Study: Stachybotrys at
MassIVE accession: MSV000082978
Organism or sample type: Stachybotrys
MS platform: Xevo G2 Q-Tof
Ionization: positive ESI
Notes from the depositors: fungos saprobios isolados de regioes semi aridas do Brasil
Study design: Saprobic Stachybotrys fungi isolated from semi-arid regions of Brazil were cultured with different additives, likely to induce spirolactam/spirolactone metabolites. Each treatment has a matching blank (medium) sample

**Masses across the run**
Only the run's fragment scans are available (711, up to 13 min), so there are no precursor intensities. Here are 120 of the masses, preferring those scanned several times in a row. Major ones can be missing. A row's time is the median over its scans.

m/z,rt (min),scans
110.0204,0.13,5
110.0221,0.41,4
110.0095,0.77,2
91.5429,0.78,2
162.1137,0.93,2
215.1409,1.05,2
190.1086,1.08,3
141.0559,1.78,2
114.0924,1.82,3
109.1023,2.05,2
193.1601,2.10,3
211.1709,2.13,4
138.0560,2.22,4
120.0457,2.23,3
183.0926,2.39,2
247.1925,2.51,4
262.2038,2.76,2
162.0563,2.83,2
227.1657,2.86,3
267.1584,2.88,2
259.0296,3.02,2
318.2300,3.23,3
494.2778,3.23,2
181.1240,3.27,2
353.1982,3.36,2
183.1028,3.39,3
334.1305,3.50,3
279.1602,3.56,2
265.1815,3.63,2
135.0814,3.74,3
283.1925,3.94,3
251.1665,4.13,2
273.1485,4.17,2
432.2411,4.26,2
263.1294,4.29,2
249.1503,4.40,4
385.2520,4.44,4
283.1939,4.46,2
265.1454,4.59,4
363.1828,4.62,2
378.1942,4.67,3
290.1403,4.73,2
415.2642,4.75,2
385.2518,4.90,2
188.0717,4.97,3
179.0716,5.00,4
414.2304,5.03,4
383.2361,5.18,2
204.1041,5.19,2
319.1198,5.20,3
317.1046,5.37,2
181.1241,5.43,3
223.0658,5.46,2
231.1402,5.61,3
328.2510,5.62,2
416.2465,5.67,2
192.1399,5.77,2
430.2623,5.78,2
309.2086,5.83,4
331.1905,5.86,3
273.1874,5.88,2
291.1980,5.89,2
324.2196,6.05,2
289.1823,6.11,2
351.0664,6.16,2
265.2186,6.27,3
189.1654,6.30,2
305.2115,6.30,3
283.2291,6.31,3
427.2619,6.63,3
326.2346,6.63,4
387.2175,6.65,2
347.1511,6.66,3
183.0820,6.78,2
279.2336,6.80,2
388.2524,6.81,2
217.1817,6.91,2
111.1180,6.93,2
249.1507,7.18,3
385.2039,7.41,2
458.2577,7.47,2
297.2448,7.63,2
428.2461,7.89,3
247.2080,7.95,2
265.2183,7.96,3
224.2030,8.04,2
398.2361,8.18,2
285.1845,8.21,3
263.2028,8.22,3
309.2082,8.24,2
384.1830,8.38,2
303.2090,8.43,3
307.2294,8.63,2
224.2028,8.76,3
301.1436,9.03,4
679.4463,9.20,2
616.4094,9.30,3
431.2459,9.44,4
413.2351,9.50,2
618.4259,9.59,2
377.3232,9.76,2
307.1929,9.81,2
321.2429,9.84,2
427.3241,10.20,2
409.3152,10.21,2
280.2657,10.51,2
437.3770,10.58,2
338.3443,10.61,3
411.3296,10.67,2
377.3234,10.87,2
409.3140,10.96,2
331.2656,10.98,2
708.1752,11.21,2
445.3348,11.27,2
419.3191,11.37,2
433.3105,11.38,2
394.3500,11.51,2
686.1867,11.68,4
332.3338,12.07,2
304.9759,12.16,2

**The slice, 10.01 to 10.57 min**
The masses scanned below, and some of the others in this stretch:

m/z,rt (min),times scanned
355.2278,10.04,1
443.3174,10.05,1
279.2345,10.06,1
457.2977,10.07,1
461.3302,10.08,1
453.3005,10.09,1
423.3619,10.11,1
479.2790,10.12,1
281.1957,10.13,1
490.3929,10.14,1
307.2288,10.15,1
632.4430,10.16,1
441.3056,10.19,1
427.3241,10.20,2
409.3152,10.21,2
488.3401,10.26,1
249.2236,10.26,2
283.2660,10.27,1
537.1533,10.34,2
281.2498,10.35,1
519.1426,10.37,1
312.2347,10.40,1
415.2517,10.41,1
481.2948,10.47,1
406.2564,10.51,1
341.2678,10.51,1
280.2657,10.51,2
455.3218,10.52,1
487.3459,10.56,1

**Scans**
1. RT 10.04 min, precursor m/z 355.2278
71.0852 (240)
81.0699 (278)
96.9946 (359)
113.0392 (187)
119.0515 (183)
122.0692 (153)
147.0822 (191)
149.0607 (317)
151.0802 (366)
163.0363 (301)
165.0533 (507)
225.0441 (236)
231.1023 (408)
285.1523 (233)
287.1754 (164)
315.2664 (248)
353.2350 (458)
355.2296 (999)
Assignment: Low-mass fragments fit 113.0392 C9H5+, 81.0699 C6H9+, 71.0852 C5H11+. Formula: undetermined. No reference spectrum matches.

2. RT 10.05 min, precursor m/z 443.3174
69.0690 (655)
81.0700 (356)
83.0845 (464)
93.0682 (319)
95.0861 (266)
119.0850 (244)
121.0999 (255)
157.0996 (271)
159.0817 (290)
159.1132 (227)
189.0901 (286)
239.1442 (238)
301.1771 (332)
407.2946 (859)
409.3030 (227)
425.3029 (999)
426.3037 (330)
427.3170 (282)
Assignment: Mass differences fit H2O to 425.3029. Low-mass fragments fit 119.0850 C9H11+, 95.0861 C7H11+, 83.0845 C6H11+, 81.0700 C6H9+, 69.0690 C5H9+. Formula: undetermined. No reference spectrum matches.

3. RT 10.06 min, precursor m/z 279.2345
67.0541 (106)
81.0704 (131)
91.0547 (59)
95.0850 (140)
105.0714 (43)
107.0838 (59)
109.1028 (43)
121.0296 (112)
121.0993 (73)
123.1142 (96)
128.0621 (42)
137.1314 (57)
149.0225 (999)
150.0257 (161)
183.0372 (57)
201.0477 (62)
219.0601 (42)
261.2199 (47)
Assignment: Low-mass fragments fit 67.0541 C5H7+. Formula: undetermined. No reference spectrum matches.

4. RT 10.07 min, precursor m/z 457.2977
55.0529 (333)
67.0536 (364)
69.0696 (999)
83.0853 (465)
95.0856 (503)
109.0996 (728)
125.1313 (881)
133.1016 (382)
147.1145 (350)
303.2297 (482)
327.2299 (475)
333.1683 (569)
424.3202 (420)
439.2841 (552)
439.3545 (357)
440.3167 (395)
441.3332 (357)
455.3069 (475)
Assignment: Mass differences fit H2O to 439.2841. Low-mass fragments fit 133.1016 C10H13+, 125.1313 C9H17+, 95.0856 C7H11+, 83.0853 C6H11+, 69.0696 C5H9+, 67.0536 C5H7+. Ranked ion formulas (unconfirmed): C26H42NaO5+, score 0.18. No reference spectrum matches.

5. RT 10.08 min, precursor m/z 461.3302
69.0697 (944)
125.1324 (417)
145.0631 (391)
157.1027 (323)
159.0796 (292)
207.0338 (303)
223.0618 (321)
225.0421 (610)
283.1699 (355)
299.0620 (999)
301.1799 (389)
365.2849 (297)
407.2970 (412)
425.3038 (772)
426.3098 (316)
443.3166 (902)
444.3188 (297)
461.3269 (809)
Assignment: Mass differences fit H2O to 443.3166, 2 H2O to 425.3038. Low-mass fragments fit 125.1324 C9H17+, 69.0697 C5H9+. Formula: undetermined. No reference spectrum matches.

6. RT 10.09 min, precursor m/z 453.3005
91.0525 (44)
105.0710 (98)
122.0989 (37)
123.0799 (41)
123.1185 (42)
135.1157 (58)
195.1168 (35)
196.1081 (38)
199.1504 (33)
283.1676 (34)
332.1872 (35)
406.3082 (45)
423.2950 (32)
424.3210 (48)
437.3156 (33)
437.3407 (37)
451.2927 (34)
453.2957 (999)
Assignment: Formula: undetermined. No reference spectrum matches.

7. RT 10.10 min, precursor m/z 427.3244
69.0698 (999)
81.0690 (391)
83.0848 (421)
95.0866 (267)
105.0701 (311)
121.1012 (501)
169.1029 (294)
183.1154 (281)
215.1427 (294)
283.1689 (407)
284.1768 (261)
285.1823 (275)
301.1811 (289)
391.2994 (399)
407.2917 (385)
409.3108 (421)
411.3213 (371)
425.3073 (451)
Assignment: C28H43O3+; most likely C28H42O3 as [M+H]+. No structure assigned. Confidence 0.84.
Peak assignments: 409.3108 C28H41O2+; 391.2994 C28H39O+; 301.1811 C19H25O3+; 285.1823 C19H25O2+; 284.1768 C19H24O2+•; 283.1689 C19H23O2+; 215.1427 C15H19O+; 183.1154 C14H15+; 121.1012 C9H13+; 105.0701 C8H9+; 83.0848 C6H11+; 81.0690 C6H9+; 69.0698 C5H9+

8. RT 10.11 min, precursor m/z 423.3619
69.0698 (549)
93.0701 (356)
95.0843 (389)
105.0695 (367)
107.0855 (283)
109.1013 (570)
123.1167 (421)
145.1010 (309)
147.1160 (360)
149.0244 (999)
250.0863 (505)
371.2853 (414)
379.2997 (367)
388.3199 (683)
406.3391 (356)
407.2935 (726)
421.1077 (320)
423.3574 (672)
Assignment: Mass differences fit H2O + NH3 to 388.3199. Low-mass fragments fit 147.1160 C11H15+, 145.1010 C11H13+, 123.1167 C9H15+, 109.1013 C8H13+, 107.0855 C8H11+, 105.0695 C8H9+, 93.0701 C7H9+, 69.0698 C5H9+. Formula: undetermined. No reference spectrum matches.

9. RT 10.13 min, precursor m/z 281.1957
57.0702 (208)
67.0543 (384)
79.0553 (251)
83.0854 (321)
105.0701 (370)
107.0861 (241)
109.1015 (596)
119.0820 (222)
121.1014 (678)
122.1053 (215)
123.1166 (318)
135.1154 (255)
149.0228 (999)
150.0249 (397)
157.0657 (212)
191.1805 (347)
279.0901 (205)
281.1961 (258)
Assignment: Low-mass fragments fit 107.0861 C8H11+, 67.0543 C5H7+, 57.0702 C4H9+. Formula: undetermined. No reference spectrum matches.

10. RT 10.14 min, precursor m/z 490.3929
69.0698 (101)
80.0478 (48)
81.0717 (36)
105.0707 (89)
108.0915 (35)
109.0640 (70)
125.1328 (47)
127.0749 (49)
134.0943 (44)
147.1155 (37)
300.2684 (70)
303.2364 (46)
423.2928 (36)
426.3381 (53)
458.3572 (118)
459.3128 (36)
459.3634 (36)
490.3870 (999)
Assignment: Best ion formula, uncertain: C30H52NO4+.

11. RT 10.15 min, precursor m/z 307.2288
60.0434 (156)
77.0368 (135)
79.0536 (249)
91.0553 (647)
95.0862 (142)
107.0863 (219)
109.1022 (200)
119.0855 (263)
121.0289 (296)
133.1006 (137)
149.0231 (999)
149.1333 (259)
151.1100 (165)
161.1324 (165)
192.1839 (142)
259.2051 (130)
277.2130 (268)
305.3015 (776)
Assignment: Best ion formula, uncertain: C19H31O3+. A better scan would help confirm this.

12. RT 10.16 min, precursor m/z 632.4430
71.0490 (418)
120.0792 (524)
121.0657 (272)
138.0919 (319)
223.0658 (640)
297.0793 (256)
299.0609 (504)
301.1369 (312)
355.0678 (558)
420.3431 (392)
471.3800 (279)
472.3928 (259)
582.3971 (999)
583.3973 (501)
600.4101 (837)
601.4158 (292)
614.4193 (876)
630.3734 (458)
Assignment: Mass differences fit CH4O to 600.4101. Low-mass fragments fit 138.0919 C8H12NO+. Formula: undetermined. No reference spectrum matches.

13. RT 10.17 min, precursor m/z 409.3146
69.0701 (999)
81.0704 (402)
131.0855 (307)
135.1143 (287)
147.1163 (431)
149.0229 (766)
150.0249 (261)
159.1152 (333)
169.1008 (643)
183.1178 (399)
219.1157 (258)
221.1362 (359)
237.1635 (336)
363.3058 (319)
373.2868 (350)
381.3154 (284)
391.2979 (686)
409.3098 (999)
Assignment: Best ion formula, uncertain: C28H41O2+.

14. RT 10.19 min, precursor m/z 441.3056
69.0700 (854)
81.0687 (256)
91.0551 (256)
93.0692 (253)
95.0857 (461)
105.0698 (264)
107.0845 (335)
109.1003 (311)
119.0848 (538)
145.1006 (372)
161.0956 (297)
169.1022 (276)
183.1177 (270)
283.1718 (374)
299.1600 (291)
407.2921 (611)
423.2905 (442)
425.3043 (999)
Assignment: Best ion formula, uncertain: C28H41O4+. The call may need more than this one scan. Confidence 0.67.
Peak assignments: 423.2905 C28H39O3+; 183.1177 C14H15+; 161.0956 C11H13O+; 145.1006 C11H13+; 119.0848 C9H11+; 109.1003 C8H13+; 107.0845 C8H11+; 105.0698 C8H9+; 95.0857 C7H11+; 93.0692 C7H9+; 91.0551 C7H7+; 81.0687 C6H9+; 69.0700 C5H9+

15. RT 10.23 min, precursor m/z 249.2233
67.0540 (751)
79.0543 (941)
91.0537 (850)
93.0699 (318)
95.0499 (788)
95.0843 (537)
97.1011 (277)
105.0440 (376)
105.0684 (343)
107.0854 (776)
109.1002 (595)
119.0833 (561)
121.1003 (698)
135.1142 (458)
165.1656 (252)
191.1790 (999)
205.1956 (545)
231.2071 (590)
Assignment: C17H29O+; most likely C17H28O as [M+H]+. No structure assigned. Confidence 0.84.
Peak assignments: 205.1956 C15H25+; 191.1790 C14H23+; 121.1003 C9H13+; 109.1002 C8H13+; 107.0854 C8H11+; 97.1011 C7H13+; 95.0843 C7H11+; 95.0499 C6H7O+; 93.0699 C7H9+; 91.0537 C7H7+; 79.0543 C6H7+; 67.0540 C5H7+
Possible structures for C17H28O [M+H]+ (probability): heptadeca-5,8,11-trien-2-one, CCCCCC=CCC=CCC=CCCC(C)=O (28%); something else (72%)

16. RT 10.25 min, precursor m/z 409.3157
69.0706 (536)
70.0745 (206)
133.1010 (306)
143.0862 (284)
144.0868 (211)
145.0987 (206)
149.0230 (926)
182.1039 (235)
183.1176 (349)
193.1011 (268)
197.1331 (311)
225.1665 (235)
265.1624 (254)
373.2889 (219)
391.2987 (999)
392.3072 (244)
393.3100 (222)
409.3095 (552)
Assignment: Best ion formula, uncertain: C28H41O2+. A better scan would help confirm this.

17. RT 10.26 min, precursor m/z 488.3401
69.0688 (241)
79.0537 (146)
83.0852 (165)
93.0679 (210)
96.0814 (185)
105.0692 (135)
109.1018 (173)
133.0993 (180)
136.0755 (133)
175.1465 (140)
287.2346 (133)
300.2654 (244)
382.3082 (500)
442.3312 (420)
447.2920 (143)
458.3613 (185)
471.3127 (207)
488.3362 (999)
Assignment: Best ion formula, uncertain: C29H46NO5+. Confidence 0.63.
Peak assignments: 488.3362 C29H46NO5+ (precursor); 471.3127 C29H43O5+; 442.3312 C28H44NO3+; 382.3082 C26H40NO+; 287.2346 C20H31O+; 136.0755 C8H10NO+; 109.1018 C8H13+; 105.0692 C8H9+; 96.0814 C6H10N+; 83.0852 C6H11+; 79.0537 C6H7+; 69.0688 C5H9+

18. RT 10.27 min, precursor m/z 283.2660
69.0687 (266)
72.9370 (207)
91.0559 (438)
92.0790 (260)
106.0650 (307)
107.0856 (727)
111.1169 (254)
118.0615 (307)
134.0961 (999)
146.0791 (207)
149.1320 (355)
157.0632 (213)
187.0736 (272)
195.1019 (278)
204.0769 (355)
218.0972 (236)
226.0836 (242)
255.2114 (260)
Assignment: Best ion formula, uncertain: C18H35O2+. Much of the strong signal is not assigned to this ion.

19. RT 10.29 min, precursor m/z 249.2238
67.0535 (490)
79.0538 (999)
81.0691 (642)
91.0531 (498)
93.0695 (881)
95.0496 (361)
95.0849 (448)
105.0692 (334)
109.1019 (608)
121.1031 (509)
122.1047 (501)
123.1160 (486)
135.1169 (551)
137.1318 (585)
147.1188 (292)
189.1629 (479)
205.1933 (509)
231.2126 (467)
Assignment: Composition C17H29O+; not identified further. Confidence 1.00.
Peak assignments: 205.1933 C15H25+; 189.1629 C14H21+; 137.1318 C10H17+; 135.1169 C10H15+; 123.1160 C9H15+; 109.1019 C8H13+; 105.0692 C8H9+; 95.0849 C7H11+; 95.0496 C6H7O+; 93.0695 C7H9+; 91.0531 C7H7+; 81.0691 C6H9+; 79.0538 C6H7+; 67.0535 C5H7+

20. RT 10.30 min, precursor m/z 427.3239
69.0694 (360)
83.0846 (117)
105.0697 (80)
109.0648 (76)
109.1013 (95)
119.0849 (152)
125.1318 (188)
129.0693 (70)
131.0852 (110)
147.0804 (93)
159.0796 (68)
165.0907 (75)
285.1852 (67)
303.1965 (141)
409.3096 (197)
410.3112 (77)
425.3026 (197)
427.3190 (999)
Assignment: Composition C28H43O3+; not identified further. A better scan would help confirm this. Confidence 0.93.
Peak assignments: 427.3190 C28H43O3+ (precursor); 409.3096 C28H41O2+; 303.1965 C19H27O3+; 285.1852 C19H25O2+; 165.0907 C10H13O2+; 159.0796 C11H11O+; 147.0804 C10H11O+; 131.0852 C10H11+; 129.0693 C10H9+; 125.1318 C9H17+; 119.0849 C9H11+; 109.1013 C8H13+; 109.0648 C7H9O+; 105.0697 C8H9+; 83.0846 C6H11+; 69.0694 C5H9+

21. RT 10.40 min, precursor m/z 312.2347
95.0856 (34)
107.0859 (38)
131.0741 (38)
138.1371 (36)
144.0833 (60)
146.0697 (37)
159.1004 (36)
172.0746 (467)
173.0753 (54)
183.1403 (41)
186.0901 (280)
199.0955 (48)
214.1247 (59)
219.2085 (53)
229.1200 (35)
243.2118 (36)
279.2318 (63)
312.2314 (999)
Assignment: C21H30NO+; most likely C21H29NO as [M+H]+. No structure assigned. Confidence 0.83.
Peak assignments: 312.2314 C21H30NO+ (precursor); 243.2118 C18H27+; 186.0901 C12H12NO+; 172.0746 C11H10NO+; 107.0859 C8H11+; 95.0856 C7H11+
Possible structures for C21H29NO [M+H]+ (probability): Seco-pseudopteroxazole, CC(C)=CCCC(C)C1CCC(C)c2c1cc(C)c1ncoc21 (14%); 1-methyl-2-[(Z)-undec-5-enyl]quinolin-4-one, CCCCCC=CCCCCc1cc(=O)c2ccccc2n1C (6%); something else (80%)

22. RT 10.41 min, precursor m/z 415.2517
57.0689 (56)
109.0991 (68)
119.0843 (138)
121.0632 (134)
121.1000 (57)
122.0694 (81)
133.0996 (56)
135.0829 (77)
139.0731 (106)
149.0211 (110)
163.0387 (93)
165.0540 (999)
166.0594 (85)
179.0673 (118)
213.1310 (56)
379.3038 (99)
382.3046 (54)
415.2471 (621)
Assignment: C25H35O5+; most likely C25H34O5 as [M+H]+. No structure assigned. Confidence 0.74.
Peak assignments: 415.2471 C25H35O5+ (precursor); 165.0540 C9H9O3+; 163.0387 C9H7O3+; 121.1000 C9H13+; 119.0843 C9H11+; 57.0689 C4H9+

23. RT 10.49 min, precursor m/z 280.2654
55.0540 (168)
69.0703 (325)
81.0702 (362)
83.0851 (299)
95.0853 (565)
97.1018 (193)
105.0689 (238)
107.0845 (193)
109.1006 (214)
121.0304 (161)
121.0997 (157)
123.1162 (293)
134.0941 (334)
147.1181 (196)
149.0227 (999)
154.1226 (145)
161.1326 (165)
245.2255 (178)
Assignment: Composition C18H34NO+; not identified further. Confidence 0.96.
Peak assignments: 245.2255 C18H29+; 154.1226 C9H16NO+; 123.1162 C9H15+; 109.1006 C8H13+; 107.0845 C8H11+; 105.0689 C8H9+; 97.1018 C7H13+; 95.0853 C7H11+; 83.0851 C6H11+; 81.0702 C6H9+; 69.0703 C5H9+; 55.0540 C4H7+

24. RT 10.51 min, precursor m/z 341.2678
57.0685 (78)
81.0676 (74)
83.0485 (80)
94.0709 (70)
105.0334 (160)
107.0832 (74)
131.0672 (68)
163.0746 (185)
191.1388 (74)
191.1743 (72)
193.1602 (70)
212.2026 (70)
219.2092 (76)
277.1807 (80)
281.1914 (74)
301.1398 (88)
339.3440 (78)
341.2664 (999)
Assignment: Best ion formula, uncertain: C18H38NaO4+. Another ion of the same compound would help confirm this.

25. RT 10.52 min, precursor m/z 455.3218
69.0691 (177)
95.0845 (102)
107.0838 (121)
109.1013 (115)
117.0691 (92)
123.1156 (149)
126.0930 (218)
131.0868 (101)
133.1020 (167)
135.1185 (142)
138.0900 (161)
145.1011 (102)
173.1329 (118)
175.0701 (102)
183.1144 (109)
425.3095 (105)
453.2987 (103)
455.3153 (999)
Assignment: Best ion formula, uncertain: C29H43O4+. A better scan would help confirm this.

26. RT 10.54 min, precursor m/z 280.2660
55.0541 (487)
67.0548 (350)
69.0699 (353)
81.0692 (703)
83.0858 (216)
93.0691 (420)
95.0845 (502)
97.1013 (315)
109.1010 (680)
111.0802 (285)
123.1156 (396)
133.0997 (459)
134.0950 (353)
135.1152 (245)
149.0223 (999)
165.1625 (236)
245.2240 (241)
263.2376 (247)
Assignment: Composition C18H34NO+; not identified further. Confidence 0.96.
Peak assignments: 263.2376 C18H31O+; 165.1625 C12H21+; 134.0950 C9H12N+; 123.1156 C9H15+; 111.0802 C7H11O+; 109.1010 C8H13+; 97.1013 C7H13+; 95.0845 C7H11+; 93.0691 C7H9+; 83.0858 C6H11+; 81.0692 C6H9+; 69.0699 C5H9+; 67.0548 C5H7+; 55.0541 C4H7+

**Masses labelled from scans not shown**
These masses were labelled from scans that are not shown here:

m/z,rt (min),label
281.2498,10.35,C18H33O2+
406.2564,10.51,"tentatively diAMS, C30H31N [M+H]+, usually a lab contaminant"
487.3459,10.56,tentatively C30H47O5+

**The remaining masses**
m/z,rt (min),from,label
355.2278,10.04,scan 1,unlabelled
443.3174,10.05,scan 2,unlabelled
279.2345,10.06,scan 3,unlabelled
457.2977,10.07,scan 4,unlabelled
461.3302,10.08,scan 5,unlabelled
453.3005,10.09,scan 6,unlabelled
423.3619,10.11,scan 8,unlabelled
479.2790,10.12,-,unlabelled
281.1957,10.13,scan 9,unlabelled
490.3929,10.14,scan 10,tentatively C30H52NO4+
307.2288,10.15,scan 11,tentatively C19H31O3+
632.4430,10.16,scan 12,unlabelled
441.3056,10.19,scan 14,tentatively C28H41O4+
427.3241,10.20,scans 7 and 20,probably C28H42O3 [M+H]+
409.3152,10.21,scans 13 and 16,tentatively C28H41O2+
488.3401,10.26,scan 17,tentatively C29H46NO5+
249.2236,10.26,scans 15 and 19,probably C17H28O [M+H]+
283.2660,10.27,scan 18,tentatively C18H35O2+ (the spectrum may be mixed)
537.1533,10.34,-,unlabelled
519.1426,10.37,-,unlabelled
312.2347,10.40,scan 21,probably C21H29NO [M+H]+
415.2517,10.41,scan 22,probably C25H34O5 [M+H]+
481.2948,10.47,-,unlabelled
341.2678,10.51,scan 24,tentatively C18H38NaO4+
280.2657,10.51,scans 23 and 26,C18H34NO+
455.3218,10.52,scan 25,tentatively C29H43O4+